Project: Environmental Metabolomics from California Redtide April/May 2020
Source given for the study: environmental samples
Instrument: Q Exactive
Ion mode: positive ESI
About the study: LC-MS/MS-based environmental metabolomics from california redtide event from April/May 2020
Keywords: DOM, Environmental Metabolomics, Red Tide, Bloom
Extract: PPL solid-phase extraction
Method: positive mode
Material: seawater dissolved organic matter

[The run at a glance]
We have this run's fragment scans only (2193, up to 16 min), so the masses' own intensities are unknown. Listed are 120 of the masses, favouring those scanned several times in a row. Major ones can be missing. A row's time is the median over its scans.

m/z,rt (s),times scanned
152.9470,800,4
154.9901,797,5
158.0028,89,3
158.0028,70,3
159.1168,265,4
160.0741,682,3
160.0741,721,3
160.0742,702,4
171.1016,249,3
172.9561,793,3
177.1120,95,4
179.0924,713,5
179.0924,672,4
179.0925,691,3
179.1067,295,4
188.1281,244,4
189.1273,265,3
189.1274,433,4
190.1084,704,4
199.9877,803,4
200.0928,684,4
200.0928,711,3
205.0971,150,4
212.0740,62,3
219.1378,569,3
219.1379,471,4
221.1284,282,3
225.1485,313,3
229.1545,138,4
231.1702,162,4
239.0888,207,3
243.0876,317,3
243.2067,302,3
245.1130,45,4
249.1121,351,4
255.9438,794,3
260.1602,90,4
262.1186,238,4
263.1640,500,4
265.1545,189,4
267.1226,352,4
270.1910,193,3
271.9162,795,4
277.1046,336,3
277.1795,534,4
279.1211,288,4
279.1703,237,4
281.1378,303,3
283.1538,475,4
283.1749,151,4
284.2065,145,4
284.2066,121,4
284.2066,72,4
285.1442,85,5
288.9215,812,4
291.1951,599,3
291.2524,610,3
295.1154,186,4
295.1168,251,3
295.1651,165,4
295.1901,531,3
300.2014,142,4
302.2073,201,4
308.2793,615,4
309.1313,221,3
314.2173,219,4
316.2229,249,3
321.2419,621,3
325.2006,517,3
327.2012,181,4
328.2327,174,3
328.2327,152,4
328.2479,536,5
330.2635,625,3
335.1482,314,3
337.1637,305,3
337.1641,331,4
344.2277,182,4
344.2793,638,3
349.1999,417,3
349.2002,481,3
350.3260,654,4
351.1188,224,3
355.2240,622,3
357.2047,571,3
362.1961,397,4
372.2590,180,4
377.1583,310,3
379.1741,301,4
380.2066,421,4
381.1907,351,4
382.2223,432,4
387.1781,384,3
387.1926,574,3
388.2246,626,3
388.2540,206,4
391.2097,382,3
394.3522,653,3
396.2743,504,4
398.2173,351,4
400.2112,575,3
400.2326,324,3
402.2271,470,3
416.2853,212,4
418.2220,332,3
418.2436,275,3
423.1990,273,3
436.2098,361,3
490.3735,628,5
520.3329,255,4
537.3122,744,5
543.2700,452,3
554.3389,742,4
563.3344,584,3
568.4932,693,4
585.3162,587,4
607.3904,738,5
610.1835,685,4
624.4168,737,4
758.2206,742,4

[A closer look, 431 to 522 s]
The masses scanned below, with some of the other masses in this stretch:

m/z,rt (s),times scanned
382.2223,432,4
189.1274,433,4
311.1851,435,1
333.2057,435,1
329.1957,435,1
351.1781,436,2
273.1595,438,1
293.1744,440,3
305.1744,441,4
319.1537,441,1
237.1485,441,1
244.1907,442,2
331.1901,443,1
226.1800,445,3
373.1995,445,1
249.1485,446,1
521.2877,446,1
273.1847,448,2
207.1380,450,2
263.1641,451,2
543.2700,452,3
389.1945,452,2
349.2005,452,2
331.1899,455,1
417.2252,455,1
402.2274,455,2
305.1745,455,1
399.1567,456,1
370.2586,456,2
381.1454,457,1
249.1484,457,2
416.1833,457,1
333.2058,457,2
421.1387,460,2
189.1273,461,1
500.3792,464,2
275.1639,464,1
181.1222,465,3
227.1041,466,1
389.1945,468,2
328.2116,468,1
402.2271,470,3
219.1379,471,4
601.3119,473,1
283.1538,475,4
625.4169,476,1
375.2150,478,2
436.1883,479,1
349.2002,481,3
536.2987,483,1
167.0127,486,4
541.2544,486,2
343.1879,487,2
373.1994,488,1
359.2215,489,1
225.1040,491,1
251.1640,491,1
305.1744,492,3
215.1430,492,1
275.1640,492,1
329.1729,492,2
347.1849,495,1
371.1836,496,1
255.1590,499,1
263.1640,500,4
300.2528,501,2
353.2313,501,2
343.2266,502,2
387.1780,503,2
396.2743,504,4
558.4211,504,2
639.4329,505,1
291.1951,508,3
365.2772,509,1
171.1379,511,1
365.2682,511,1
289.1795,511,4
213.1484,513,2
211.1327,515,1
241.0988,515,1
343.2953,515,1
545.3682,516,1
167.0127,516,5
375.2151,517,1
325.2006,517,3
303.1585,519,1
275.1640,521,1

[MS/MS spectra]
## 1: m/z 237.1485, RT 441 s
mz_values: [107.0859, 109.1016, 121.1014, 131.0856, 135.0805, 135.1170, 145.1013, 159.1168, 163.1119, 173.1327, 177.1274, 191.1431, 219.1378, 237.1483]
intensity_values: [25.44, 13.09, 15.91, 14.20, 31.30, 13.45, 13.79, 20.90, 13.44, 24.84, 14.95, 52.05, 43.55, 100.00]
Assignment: Ion C14H21O3+, likely [M+H]+ of C14H20O3; structure open.
Peaks: 107.0859 C8H11+; 109.1016 C8H13+; 131.0856 C10H11+; 135.1170 C10H15+; 159.1168 C12H15+ loss of C2H6O3; 163.1119 C11H15O+ loss of C3H6O2; 173.1327 C13H17+ loss of CH2O2 + H2O; 177.1274 C12H17O+ loss of C2H4O2; 191.1431 C13H19O+ loss of CH2O2; 219.1378 C14H19O2+ loss of H2O; 237.1483 C14H21O3+ (precursor)

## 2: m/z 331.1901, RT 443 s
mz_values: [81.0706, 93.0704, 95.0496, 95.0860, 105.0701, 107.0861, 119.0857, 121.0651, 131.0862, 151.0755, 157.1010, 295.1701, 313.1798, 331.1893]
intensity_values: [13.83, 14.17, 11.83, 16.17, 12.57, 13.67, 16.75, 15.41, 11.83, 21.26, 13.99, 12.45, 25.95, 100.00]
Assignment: The ion is C20H27O4+.
Peaks: 81.0706 C6H9+; 93.0704 C7H9+; 95.0496 C6H7O+; 95.0860 C7H11+; 105.0701 C8H9+; 107.0861 C8H11+; 119.0857 C9H11+; 121.0651 C8H9O+; 131.0862 C10H11+; 151.0755 C9H11O2+; 157.1010 C12H13+; 295.1701 C20H23O2+ loss of 2 H2O; 313.1798 C20H25O3+ loss of H2O; 331.1893 C20H27O4+ (precursor)

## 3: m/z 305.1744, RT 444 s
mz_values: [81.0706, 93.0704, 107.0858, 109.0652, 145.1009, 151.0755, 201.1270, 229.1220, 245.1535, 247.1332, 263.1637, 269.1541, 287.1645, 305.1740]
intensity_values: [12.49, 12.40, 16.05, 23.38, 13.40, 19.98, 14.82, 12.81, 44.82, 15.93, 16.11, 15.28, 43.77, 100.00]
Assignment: Level 3: related to the [M+H-2H2O]+ ion of Dihydroartemisinin, CC1CCC2C(C)C(O)OC3OC4(C)CCC1C32OO4, with +C3H4O (+56.0262 Da). That gives C18H25O4+. Treat the relationship as a lead only.
Peaks: 81.0706 C6H9+; 93.0704 C7H9+; 107.0858 C8H11+; 109.0652 C7H9O+; 151.0755 C9H11O2+; 201.1270 C14H17O+; 229.1220 C15H17O2+ loss of C3H8O2; 245.1535 C16H21O2+ loss of C2H4O2; 247.1332 C15H19O3+ loss of C3H6O; 269.1541 C18H21O2+ loss of 2 H2O; 287.1645 C18H23O3+ loss of H2O; 305.1740 C18H25O4+ (precursor)

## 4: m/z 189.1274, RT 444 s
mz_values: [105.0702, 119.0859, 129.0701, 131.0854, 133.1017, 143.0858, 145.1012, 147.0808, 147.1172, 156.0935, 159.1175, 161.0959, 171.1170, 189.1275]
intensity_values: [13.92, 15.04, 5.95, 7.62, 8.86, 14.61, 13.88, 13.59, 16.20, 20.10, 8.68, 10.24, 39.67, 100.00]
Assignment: The ion is C13H17O+.
Peaks: 105.0702 C8H9+ loss of C5H8O; 119.0859 C9H11+ loss of C4H6O; 129.0701 C10H9+ loss of C3H8O; 131.0854 C10H11+ loss of C3H6O; 143.0858 C11H11+ loss of C2H6O; 147.0808 C10H11O+ loss of C3H6; 147.1172 C11H15+ loss of C2H2O; 156.0935 C12H12+•; 159.1175 C12H15+ loss of CH2O; 161.0959 C11H13O+ loss of C2H4; 171.1170 C13H15+ loss of H2O; 189.1275 C13H17O+ (precursor)

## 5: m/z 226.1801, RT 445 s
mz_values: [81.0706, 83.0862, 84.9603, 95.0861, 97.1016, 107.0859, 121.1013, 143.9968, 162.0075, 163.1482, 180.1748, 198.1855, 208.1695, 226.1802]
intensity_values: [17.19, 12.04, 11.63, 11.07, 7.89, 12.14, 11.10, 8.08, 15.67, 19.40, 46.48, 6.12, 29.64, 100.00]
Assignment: The ion is C13H24NO2+.
Peaks: 81.0706 C6H9+; 83.0862 C6H11+; 95.0861 C7H11+; 97.1016 C7H13+; 107.0859 C8H11+; 163.1482 C12H19+ loss of CH5NO2; 180.1748 C12H22N+ loss of CH2O2; 198.1855 C12H24NO+ loss of CO; 208.1695 C13H22NO+ loss of H2O; 226.1802 C13H24NO2+ (precursor)

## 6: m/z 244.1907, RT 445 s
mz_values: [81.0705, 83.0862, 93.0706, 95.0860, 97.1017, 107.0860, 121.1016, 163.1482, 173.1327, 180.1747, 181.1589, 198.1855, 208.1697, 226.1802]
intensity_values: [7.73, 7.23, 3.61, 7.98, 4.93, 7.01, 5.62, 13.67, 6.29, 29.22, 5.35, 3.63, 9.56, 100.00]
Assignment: Ion C13H26NO3+, likely [M+H]+ of C13H25NO3; structure open. Likely class: Fatty Acyls.
Peaks: 81.0705 C6H9+; 83.0862 C6H11+; 95.0860 C7H11+; 97.1017 C7H13+; 107.0860 C8H11+; 163.1482 C12H19+; 173.1327 C13H17+; 180.1747 C12H22N+ loss of CH2O2 + H2O; 181.1589 C12H21O+ loss of CH5NO2; 208.1697 C13H22NO+ loss of 2 H2O; 226.1802 C13H24NO2+ loss of H2O
Candidates for C13H25NO3 [M+H]+, with the chance of each: 13-amino-13-oxotridecanoic acid, NC(=O)CCCCCCCCCCCC(=O)O (in silico) (0.21); not listed (0.79)

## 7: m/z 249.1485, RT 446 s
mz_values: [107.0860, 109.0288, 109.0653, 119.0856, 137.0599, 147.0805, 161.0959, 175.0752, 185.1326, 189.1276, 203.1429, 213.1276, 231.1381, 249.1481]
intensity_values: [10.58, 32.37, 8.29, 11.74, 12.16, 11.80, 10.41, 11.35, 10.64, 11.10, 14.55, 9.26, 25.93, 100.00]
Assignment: Ion C15H21O3+, likely [M+H]+ of C15H20O3; structure open.
Peaks: 107.0860 C8H11+; 109.0288 C6H5O2+; 109.0653 C7H9O+; 119.0856 C9H11+; 137.0599 C8H9O2+; 147.0805 C10H11O+; 161.0959 C11H13O+ loss of C4H8O2; 175.0752 C11H11O2+ loss of C4H10O; 185.1326 C14H17+ loss of CH2O2 + H2O; 189.1276 C13H17O+ loss of C2H4O2; 203.1429 C14H19O+ loss of CH2O2; 213.1276 C15H17O+ loss of 2 H2O; 231.1381 C15H19O2+ loss of H2O; 249.1481 C15H21O3+ (precursor)

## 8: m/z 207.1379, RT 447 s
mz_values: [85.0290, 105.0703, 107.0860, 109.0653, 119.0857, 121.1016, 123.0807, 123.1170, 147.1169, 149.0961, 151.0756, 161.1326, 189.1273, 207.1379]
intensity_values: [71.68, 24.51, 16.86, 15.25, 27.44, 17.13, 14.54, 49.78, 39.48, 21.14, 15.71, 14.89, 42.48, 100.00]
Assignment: The ion is C13H19O2+.
Peaks: 85.0290 C4H5O2+; 105.0703 C8H9+; 107.0860 C8H11+; 109.0653 C7H9O+ loss of C6H10O; 119.0857 C9H11+ loss of C4H8O2; 123.0807 C8H11O+ loss of C5H8O; 123.1170 C9H15+ loss of C4H4O2; 147.1169 C11H15+ loss of C2H4O2; 149.0961 C10H13O+ loss of C3H6O; 151.0756 C9H11O2+ loss of C4H8; 161.1326 C12H17+ loss of CH2O2; 189.1273 C13H17O+ loss of H2O; 207.1379 C13H19O2+ (precursor)

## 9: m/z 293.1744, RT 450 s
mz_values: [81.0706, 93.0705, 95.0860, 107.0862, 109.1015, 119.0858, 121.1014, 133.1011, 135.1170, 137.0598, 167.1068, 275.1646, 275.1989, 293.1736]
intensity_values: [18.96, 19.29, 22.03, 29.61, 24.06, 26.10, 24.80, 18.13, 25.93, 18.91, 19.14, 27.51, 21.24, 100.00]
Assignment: The ion is C17H25O4+.
Peaks: 81.0706 C6H9+; 93.0705 C7H9+; 95.0860 C7H11+; 107.0862 C8H11+; 109.1015 C8H13+; 119.0858 C9H11+; 135.1170 C10H15+; 137.0598 C8H9O2+; 167.1068 C10H15O2+; 275.1646 C17H23O3+ loss of H2O; 293.1736 C17H25O4+ (precursor)

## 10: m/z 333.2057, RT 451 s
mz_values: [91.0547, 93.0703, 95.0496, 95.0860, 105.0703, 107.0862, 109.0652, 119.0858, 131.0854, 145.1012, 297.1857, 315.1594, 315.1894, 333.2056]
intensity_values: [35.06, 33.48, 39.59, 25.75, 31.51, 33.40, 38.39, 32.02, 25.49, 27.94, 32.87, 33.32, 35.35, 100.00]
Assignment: The ion is C20H29O4+.
Peaks: 91.0547 C7H7+; 93.0703 C7H9+; 95.0496 C6H7O+; 95.0860 C7H11+; 105.0703 C8H9+; 107.0862 C8H11+; 109.0652 C7H9O+; 119.0858 C9H11+; 131.0854 C10H11+; 297.1857 C20H25O2+ loss of 2 H2O; 333.2056 C20H29O4+ (precursor)

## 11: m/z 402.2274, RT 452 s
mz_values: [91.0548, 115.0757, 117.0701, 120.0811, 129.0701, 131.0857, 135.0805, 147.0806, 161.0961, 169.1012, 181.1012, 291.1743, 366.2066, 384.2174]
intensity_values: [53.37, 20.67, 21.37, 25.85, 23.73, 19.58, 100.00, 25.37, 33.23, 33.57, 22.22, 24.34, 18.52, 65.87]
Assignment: The ion is C23H32NO5+.
Peaks: 91.0548 C7H7+; 115.0757 C6H11O2+; 117.0701 C9H9+; 120.0811 C8H10N+; 129.0701 C10H9+; 131.0857 C10H11+; 147.0806 C10H11O+; 161.0961 C11H13O+; 169.1012 C13H13+; 181.1012 C14H13+; 291.1743 C21H23O+; 366.2066 C23H28NO3+ loss of 2 H2O; 384.2174 C23H30NO4+ loss of H2O

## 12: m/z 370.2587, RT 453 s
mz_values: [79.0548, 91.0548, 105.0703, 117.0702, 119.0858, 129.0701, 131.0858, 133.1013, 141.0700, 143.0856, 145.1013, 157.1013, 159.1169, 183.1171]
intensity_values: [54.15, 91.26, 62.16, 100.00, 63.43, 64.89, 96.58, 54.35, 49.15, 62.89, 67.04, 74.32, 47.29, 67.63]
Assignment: The ion is C20H36NO5+.
Peaks: 79.0548 C6H7+; 91.0548 C7H7+; 105.0703 C8H9+; 117.0702 C9H9+; 119.0858 C9H11+; 129.0701 C10H9+; 131.0858 C10H11+; 141.0700 C11H9+; 143.0856 C11H11+; 157.1013 C12H13+; 159.1169 C12H15+; 183.1171 C14H15+

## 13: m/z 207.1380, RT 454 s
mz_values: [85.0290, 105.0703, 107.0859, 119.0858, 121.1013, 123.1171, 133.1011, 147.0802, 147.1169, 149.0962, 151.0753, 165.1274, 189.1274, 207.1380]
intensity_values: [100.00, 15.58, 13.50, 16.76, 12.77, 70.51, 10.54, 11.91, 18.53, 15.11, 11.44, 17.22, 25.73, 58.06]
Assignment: The ion is C13H19O2+.
Peaks: 85.0290 C4H5O2+; 105.0703 C8H9+; 107.0859 C8H11+; 119.0858 C9H11+ loss of C4H8O2; 123.1171 C9H15+ loss of C4H4O2; 147.0802 C10H11O+ loss of C3H8O; 147.1169 C11H15+ loss of C2H4O2; 149.0962 C10H13O+ loss of C3H6O; 151.0753 C9H11O2+ loss of C4H8; 165.1274 C11H17O+ loss of C2H2O; 189.1274 C13H17O+ loss of H2O; 207.1380 C13H19O2+ (precursor)

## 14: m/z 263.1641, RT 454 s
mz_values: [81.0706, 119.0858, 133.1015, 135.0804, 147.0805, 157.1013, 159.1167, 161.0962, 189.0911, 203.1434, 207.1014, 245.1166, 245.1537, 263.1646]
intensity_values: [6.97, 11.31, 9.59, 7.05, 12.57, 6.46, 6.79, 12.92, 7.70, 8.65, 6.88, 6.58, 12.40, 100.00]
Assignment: The ion is C16H23O3+.
Peaks: 81.0706 C6H9+; 119.0858 C9H11+; 147.0805 C10H11O+; 157.1013 C12H13+; 159.1167 C12H15+; 161.0962 C11H13O+; 189.0911 C12H13O2+ loss of C4H10O; 203.1434 C14H19O+ loss of C2H4O2; 207.1014 C12H15O3+ loss of C4H8; 245.1537 C16H21O2+ loss of H2O; 263.1646 C16H23O3+ (precursor)

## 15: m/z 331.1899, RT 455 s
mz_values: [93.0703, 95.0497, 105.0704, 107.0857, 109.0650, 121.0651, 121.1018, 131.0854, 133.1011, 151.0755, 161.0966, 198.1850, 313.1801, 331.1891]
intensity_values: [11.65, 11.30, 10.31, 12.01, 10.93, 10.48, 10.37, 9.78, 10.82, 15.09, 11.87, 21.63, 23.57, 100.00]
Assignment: The ion is C20H27O4+.
Peaks: 93.0703 C7H9+; 95.0497 C6H7O+; 105.0704 C8H9+; 107.0857 C8H11+; 109.0650 C7H9O+; 121.0651 C8H9O+; 131.0854 C10H11+; 151.0755 C9H11O2+; 161.0966 C11H13O+; 313.1801 C20H25O3+ loss of H2O; 331.1891 C20H27O4+ (precursor)

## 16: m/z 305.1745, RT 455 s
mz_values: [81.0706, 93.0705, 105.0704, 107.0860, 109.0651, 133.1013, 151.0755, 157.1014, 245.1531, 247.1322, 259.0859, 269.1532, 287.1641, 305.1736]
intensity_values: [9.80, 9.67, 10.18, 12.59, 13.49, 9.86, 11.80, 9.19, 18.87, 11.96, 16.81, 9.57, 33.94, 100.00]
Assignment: The ion is C18H25O4+.
Peaks: 81.0706 C6H9+; 93.0705 C7H9+; 105.0704 C8H9+; 107.0860 C8H11+; 109.0651 C7H9O+; 151.0755 C9H11O2+; 157.1014 C12H13+; 245.1531 C16H21O2+ loss of C2H4O2; 269.1532 C18H21O2+ loss of 2 H2O; 287.1641 C18H23O3+ loss of H2O; 305.1736 C18H25O4+ (precursor)

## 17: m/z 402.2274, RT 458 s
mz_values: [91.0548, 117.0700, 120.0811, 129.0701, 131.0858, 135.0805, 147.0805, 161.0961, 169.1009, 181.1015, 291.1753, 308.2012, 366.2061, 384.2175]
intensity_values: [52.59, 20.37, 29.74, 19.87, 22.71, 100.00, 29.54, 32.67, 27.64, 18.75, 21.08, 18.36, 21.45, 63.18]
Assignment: The ion is C23H32NO5+.
Peaks: 91.0548 C7H7+; 117.0700 C9H9+; 120.0811 C8H10N+; 129.0701 C10H9+; 131.0858 C10H11+; 147.0805 C10H11O+; 161.0961 C11H13O+; 169.1009 C13H13+; 181.1015 C14H13+; 291.1753 C21H23O+; 308.2012 C21H26NO+ loss of C2H6O4; 366.2061 C23H28NO3+ loss of 2 H2O; 384.2175 C23H30NO4+ loss of H2O

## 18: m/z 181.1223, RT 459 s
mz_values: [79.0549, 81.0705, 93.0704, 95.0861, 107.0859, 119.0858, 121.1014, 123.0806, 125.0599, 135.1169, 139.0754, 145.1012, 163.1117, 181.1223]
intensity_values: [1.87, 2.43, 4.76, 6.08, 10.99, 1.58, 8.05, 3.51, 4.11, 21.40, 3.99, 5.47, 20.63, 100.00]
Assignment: C11H16O2, seen as [M+H]+. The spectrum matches Dihydroactinidiolide, CC1(C)CCCC2(C)OC(=O)C=C12 (MSI level 2). Compound class: Benzofurans.
Peaks: 79.0549 C6H7+; 81.0705 C6H9+; 93.0704 C7H9+ loss of C4H8O2; 95.0861 C7H11+ loss of C4H6O2; 107.0859 C8H11+ loss of C3H6O2; 119.0858 C9H11+ loss of C2H6O2; 123.0806 C8H11O+ loss of C3H6O; 125.0599 C7H9O2+ loss of C4H8; 135.1169 C10H15+ loss of CH2O2; 139.0754 C8H11O2+ loss of C3H6; 163.1117 C11H15O+ loss of H2O; 181.1223 C11H17O2+ (precursor)

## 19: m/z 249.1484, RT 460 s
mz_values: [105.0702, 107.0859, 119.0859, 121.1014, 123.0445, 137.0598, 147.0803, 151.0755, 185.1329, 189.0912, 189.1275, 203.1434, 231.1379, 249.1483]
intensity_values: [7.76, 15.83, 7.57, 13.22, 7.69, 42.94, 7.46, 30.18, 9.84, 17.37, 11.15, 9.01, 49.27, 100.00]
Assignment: Ion C15H21O3+, likely [M+H]+ of C15H20O3; structure open.
Peaks: 105.0702 C8H9+; 107.0859 C8H11+; 119.0859 C9H11+; 123.0445 C7H7O2+; 137.0598 C8H9O2+; 147.0803 C10H11O+; 151.0755 C9H11O2+ loss of C6H10O; 185.1329 C14H17+ loss of CH2O2 + H2O; 189.0912 C12H13O2+ loss of C3H8O; 189.1275 C13H17O+ loss of C2H4O2; 203.1434 C14H19O+ loss of CH2O2; 231.1379 C15H19O2+ loss of H2O; 249.1483 C15H21O3+ (precursor)

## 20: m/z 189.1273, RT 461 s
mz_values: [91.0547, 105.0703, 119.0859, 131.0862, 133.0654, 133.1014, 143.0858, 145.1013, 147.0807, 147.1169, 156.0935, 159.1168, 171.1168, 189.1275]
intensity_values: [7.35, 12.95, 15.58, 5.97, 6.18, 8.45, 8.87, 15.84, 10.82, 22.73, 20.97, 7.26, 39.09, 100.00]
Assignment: The ion is C13H17O+.
Peaks: 91.0547 C7H7+ loss of C6H10O; 105.0703 C8H9+ loss of C5H8O; 119.0859 C9H11+ loss of C4H6O; 131.0862 C10H11+ loss of C3H6O; 133.0654 C9H9O+ loss of C4H8; 143.0858 C11H11+ loss of C2H6O; 147.0807 C10H11O+ loss of C3H6; 147.1169 C11H15+ loss of C2H2O; 156.0935 C12H12+•; 159.1168 C12H15+ loss of CH2O; 171.1168 C13H15+ loss of H2O; 189.1275 C13H17O+ (precursor)

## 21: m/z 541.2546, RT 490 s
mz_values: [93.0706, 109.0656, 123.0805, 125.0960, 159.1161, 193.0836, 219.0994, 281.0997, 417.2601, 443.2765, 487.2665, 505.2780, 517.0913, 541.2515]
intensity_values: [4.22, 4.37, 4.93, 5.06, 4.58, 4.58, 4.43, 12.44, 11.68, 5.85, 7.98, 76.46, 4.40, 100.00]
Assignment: Precursor loses HCl to 505.2780. Small ions: 125.0960 C8H13O+, 123.0805 C8H11O+, 109.0656 C7H9O+, 93.0706 C7H9+.

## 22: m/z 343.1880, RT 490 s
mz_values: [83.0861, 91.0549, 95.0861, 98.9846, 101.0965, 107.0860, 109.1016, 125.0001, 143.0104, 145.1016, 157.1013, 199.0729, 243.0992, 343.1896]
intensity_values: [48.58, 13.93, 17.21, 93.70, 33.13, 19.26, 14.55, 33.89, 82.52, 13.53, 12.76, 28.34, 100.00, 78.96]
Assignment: [M+H]+ of C14H31O7P; best candidate, uncertain: bis(2-butoxyethyl) 2-hydroxyethyl phosphate, CCCCOCCOP(=O)(OCCO)OCCOCCCC. Likely class: Organic phosphoric acids and derivatives.
Peaks: 83.0861 C6H11+; 91.0549 C7H7+; 95.0861 C7H11+; 98.9846 H4O4P+; 101.0965 C6H13O+; 107.0860 C8H11+; 109.1016 C8H13+; 125.0001 C2H6O4P+; 143.0104 C2H8O5P+; 157.1013 C12H13+; 199.0729 C6H16O5P+; 243.0992 C8H20O6P+; 343.1896 C14H32O7P+ (precursor)
Candidates for C14H31O7P [M+H]+, with the chance of each: bis(2-butoxyethyl) 2-hydroxyethyl phosphate, CCCCOCCOP(=O)(OCCO)OCCOCCCC (0.57); CCCCOCCOCCOP(=O)(O)OCCOCCCC (in silico) (0.05); not listed (0.38)

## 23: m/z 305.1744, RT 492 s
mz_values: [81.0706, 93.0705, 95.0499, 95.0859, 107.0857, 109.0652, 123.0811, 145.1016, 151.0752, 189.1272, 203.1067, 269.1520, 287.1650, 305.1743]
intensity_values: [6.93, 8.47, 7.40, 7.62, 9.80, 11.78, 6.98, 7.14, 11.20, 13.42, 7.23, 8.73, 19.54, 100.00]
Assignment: The ion is C18H25O4+. A better scan would help confirm this.
Peaks: 81.0706 C6H9+; 93.0705 C7H9+; 95.0499 C6H7O+; 95.0859 C7H11+; 107.0857 C8H11+; 109.0652 C7H9O+; 123.0811 C8H11O+; 151.0752 C9H11O2+; 189.1272 C13H17O+; 203.1067 C13H15O2+; 287.1650 C18H23O3+ loss of H2O; 305.1743 C18H25O4+ (precursor)

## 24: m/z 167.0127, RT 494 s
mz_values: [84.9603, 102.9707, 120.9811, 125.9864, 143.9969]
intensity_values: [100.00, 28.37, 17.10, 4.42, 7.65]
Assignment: Reads as inorganic or metal-containing ion.

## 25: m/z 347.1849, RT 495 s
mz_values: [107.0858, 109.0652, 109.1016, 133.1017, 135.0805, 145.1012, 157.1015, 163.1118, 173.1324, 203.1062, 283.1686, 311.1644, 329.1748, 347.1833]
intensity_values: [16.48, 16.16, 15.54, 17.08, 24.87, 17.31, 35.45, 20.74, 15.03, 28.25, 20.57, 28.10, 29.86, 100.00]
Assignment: Precursor loses H2O to 329.1748, 2 H2O to 311.1644, CH2O2 + H2O to 283.1686. Small ions: 173.1324 C13H17+, 163.1118 C11H15O+, 157.1015 C12H13+, 109.1016 C8H13+, 109.0652 C7H9O+, 107.0858 C8H11+.

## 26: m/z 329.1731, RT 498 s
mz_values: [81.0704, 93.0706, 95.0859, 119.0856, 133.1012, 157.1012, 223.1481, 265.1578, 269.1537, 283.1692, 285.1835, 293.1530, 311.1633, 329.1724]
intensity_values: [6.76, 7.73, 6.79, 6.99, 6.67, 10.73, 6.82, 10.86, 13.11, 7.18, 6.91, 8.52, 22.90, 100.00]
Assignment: Precursor loses H2O to 311.1633, 2 H2O to 293.1530, C2H4O2 to 269.1537, CH2O2 + H2O to 265.1578. Small ions: 157.1012 C12H13+, 119.0856 C9H11+, 95.0859 C7H11+, 93.0706 C7H9+, 81.0704 C6H9+.

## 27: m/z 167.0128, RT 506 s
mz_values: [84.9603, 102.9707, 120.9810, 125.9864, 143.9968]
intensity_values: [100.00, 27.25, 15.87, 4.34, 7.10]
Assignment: Reads as inorganic or metal-containing ion.

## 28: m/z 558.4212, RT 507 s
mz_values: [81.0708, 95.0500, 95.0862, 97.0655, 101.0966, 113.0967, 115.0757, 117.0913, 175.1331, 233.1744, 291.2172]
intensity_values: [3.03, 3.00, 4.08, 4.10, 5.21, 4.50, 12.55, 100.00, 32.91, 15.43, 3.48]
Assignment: [M+NH4]+ of C27H56O10; best candidate, uncertain: PPG (9), CC(O)COC(C)COC(C)COC(C)COC(C)COC(C)COC(C)COC(C)COC(C)CO. Likely class: Organooxygen compounds.
Peaks: 95.0862 C7H11+; 97.0655 C6H9O+; 101.0966 C6H13O+; 113.0967 C7H13O+; 115.0757 C6H11O2+; 117.0913 C6H13O2+; 175.1331 C9H19O3+; 233.1744 C12H25O4+
Candidates for C27H56O10 [M+NH4]+, with the chance of each: PPG (9), CC(O)COC(C)COC(C)COC(C)COC(C)COC(C)COC(C)COC(C)COC(C)CO (0.66); not listed (0.34)

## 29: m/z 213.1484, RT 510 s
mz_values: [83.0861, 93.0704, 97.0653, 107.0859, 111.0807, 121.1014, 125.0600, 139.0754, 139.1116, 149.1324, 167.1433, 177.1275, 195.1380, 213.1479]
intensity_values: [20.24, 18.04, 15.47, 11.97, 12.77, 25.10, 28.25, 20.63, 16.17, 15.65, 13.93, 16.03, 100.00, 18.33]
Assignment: Ion C12H21O3+, likely [M+H]+ of C12H20O3; structure open.
Peaks: 83.0861 C6H11+; 93.0704 C7H9+; 97.0653 C6H9O+; 107.0859 C8H11+; 111.0807 C7H11O+; 125.0600 C7H9O2+ loss of C5H12O; 139.0754 C8H11O2+ loss of C4H10O; 139.1116 C9H15O+ loss of C3H6O2; 149.1324 C11H17+ loss of CH2O2 + H2O; 167.1433 C11H19O+ loss of CH2O2; 177.1275 C12H17O+ loss of 2 H2O; 195.1380 C12H19O2+ loss of H2O; 213.1479 C12H21O3+ (precursor)

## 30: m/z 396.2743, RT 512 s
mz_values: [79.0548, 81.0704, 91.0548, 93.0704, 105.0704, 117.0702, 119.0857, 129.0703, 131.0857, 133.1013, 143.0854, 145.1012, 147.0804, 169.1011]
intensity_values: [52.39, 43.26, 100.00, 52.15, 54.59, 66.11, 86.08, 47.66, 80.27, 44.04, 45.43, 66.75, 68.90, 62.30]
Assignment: The ion is C22H38NO5+.
Peaks: 79.0548 C6H7+; 81.0704 C6H9+; 91.0548 C7H7+; 93.0704 C7H9+; 105.0704 C8H9+; 117.0702 C9H9+; 119.0857 C9H11+; 129.0703 C10H9+; 131.0857 C10H11+; 143.0854 C11H11+; 147.0804 C10H11O+; 169.1011 C13H13+

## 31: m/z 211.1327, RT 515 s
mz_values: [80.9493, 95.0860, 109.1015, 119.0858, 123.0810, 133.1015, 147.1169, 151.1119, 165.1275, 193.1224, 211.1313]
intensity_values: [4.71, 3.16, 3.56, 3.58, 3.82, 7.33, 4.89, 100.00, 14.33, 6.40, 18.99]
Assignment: Ion C12H19O3+, likely [M+H]+ of C12H18O3; structure open.
Peaks: 147.1169 C11H15+ loss of CH2O2 + H2O; 151.1119 C10H15O+ loss of C2H4O2; 165.1275 C11H17O+ loss of CH2O2; 193.1224 C12H17O2+ loss of H2O; 211.1313 C12H19O3+ (precursor)
Candidates for C12H18O3 [M+H]+, with the chance of each: Jasmonic acid, CCC=CCC1C(=O)CCC1CC(=O)O (0.21); CCCc1oc(CCC(=O)O)c(C)c1C (in silico) (0.09); not listed (0.70)

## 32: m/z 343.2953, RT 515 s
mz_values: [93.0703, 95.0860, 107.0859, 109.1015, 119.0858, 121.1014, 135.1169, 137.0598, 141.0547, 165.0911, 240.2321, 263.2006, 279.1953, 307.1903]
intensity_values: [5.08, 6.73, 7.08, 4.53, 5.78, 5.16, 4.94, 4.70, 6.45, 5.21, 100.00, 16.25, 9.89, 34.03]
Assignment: The ion is C19H39N2O3+.
Peaks: 93.0703 C7H9+; 95.0860 C7H11+; 107.0859 C8H11+; 109.1015 C8H13+; 119.0858 C9H11+; 135.1169 C10H15+; 137.0598 C8H9O2+; 141.0547 C7H9O3+; 165.0911 C10H13O2+; 240.2321 C15H30NO+

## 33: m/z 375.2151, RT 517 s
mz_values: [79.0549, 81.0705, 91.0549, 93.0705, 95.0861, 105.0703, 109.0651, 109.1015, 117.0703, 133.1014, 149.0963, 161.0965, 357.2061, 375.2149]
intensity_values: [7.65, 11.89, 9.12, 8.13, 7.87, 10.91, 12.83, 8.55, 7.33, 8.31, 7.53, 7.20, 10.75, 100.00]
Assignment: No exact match. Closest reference: Bufarenogin, CC12CCC(O)CC1CCC1C2C(=O)C(O)C2(C)C(c3ccc(=O)oc3)CCC12O ([M+H]+ 417.2272), shifted by -42.0106 (-C2H2O). That gives C22H30O5 ([M+H]+). The scaffold is a hypothesis.
Peaks: 79.0549 C6H7+; 81.0705 C6H9+; 91.0549 C7H7+; 93.0705 C7H9+; 95.0861 C7H11+; 105.0703 C8H9+; 109.0651 C7H9O+; 109.1015 C8H13+; 117.0703 C9H9+; 149.0963 C10H13O+; 161.0965 C11H13O+; 357.2061 C22H29O4+ loss of H2O; 375.2149 C22H31O5+ (precursor)

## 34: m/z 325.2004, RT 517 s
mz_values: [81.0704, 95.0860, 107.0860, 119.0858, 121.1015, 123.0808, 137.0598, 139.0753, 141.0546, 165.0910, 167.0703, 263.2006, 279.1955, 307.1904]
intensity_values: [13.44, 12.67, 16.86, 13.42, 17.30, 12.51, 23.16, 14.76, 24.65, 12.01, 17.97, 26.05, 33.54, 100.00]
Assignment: The ion is C18H29O5+.
Peaks: 81.0704 C6H9+; 95.0860 C7H11+; 107.0860 C8H11+; 119.0858 C9H11+; 123.0808 C8H11O+; 137.0598 C8H9O2+; 139.0753 C8H11O2+; 141.0546 C7H9O3+; 165.0910 C10H13O2+; 167.0703 C9H11O3+; 263.2006 C17H27O2+ loss of CH2O3; 279.1955 C17H27O3+ loss of CH2O2; 307.1904 C18H27O4+ loss of H2O

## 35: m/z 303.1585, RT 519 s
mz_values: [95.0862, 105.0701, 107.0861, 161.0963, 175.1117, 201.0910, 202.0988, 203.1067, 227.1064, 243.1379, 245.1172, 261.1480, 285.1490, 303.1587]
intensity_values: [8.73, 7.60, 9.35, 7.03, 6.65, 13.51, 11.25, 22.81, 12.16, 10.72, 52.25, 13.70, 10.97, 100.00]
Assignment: The ion is C18H23O4+.
Peaks: 95.0862 C7H11+; 105.0701 C8H9+; 107.0861 C8H11+; 161.0963 C11H13O+; 175.1117 C12H15O+; 201.0910 C13H13O2+; 202.0988 C13H14O2+•; 203.1067 C13H15O2+; 227.1064 C15H15O2+ loss of C3H8O2; 243.1379 C16H19O2+ loss of C2H4O2; 245.1172 C15H17O3+ loss of C3H6O; 261.1480 C16H21O3+ loss of C2H2O; 285.1490 C18H21O3+ loss of H2O; 303.1587 C18H23O4+ (precursor)

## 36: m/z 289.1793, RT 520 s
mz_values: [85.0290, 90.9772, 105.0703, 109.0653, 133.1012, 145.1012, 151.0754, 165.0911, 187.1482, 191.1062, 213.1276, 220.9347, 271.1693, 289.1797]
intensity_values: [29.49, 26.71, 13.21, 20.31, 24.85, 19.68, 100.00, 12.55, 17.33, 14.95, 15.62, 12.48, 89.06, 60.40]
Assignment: The ion is C18H25O3+.
Peaks: 85.0290 C4H5O2+; 105.0703 C8H9+; 109.0653 C7H9O+; 151.0754 C9H11O2+; 165.0911 C10H13O2+; 187.1482 C14H19+; 191.1062 C12H15O2+ loss of C6H10O; 213.1276 C15H17O+ loss of C3H8O2; 271.1693 C18H23O2+ loss of H2O; 289.1797 C18H25O3+ (precursor)

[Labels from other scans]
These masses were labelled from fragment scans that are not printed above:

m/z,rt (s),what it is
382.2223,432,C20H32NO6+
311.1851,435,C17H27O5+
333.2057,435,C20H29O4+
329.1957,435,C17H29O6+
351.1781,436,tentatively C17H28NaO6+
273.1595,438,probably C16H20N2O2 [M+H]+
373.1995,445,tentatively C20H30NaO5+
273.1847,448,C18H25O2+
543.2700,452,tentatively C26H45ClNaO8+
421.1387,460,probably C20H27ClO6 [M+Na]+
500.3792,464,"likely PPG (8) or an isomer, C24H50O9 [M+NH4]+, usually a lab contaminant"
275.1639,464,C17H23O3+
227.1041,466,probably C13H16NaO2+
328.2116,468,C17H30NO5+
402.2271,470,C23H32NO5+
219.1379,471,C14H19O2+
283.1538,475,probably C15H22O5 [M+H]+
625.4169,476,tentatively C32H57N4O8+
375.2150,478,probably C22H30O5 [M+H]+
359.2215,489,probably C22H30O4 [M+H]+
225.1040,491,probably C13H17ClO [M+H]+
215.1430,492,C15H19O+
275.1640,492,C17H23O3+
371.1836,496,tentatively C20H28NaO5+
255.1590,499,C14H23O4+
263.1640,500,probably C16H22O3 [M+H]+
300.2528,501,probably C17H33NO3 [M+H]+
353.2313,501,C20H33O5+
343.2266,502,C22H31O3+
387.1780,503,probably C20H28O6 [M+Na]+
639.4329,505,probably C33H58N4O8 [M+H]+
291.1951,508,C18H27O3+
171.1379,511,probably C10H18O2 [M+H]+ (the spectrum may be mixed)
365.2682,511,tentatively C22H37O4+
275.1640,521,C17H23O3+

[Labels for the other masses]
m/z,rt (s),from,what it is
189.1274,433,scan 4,C13H17O+
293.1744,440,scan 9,C17H25O4+
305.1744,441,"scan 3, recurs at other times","C18H25O4+ (perhaps background, or a peak's tail)"
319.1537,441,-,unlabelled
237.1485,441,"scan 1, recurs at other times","probably C14H20O3 [M+H]+ (perhaps background, or a peak's tail)"
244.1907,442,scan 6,probably C13H25NO3 [M+H]+
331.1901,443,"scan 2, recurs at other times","C20H27O4+ (perhaps background, or a peak's tail)"
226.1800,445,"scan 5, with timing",probably [M+H-H2O]+ of the molecule that gives 244.1907 (C13H25NO3)
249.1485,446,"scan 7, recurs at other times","probably C15H20O3 [M+H]+ (perhaps background, or a peak's tail)"
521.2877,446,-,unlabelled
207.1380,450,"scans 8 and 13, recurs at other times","C13H19O2+ (perhaps background, or a peak's tail)"
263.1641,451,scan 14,C16H23O3+
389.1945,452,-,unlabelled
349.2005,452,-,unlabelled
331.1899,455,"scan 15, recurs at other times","C20H27O4+ (perhaps background, or a peak's tail)"
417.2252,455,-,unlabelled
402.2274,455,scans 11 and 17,C23H32NO5+
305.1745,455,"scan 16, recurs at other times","C18H25O4+ (perhaps background, or a peak's tail)"
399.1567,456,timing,probably [M+H]+ of the molecule that gives 421.1387 (C20H27ClO6)
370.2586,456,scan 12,C20H36NO5+
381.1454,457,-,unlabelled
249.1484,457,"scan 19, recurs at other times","probably C15H20O3 [M+H]+ (perhaps background, or a peak's tail)"
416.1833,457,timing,probably [M+NH4]+ of the molecule that gives 421.1387 (C20H27ClO6)
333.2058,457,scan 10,C20H29O4+
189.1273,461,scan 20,C13H17O+
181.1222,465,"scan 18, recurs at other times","putatively Dihydroactinidiolide, C11H16O2 [M+H]+ (perhaps background, or a peak's tail)"
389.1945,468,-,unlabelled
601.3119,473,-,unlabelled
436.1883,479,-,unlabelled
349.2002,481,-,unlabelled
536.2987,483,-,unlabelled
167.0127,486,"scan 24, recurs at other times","probably an inorganic or metal-containing ion (perhaps background, or a peak's tail)"
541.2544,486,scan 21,unlabelled
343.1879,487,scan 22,"tentatively bis(2-butoxyethyl) 2-hydroxyethyl phosphate, C14H31O7P [M+H]+, usually a lab contaminant"
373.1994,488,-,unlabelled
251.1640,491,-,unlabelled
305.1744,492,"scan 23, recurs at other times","probably C18H25O4+ (perhaps background, or a peak's tail)"
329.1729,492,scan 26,unlabelled
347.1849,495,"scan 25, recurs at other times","unlabelled (perhaps background, or a peak's tail)"
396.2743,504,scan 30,C22H38NO5+
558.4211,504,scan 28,"tentatively PPG (9), C27H56O10 [M+NH4]+, usually a lab contaminant"
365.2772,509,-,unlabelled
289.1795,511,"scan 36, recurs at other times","C18H25O3+ (perhaps background, or a peak's tail)"
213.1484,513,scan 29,probably C12H20O3 [M+H]+
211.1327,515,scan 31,probably C12H18O3 [M+H]+
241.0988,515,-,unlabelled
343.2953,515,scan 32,C19H39N2O3+
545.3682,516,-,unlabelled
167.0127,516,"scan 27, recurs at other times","probably an inorganic or metal-containing ion (perhaps background, or a peak's tail)"
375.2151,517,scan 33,probably C22H30O5 [M+H]+
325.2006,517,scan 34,C18H29O5+
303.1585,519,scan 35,C18H23O4+

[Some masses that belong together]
- At 442 s, 2 masses probably come from one molecule, C13H25NO3: 244.1907 [M+H]+ and 226.1800 [M+H-H2O]+.
- At 460 s, 3 masses probably come from one molecule, C20H27ClO6: 421.1387 [M+Na]+, 399.1567 [M+H]+ and 416.1833 [M+NH4]+.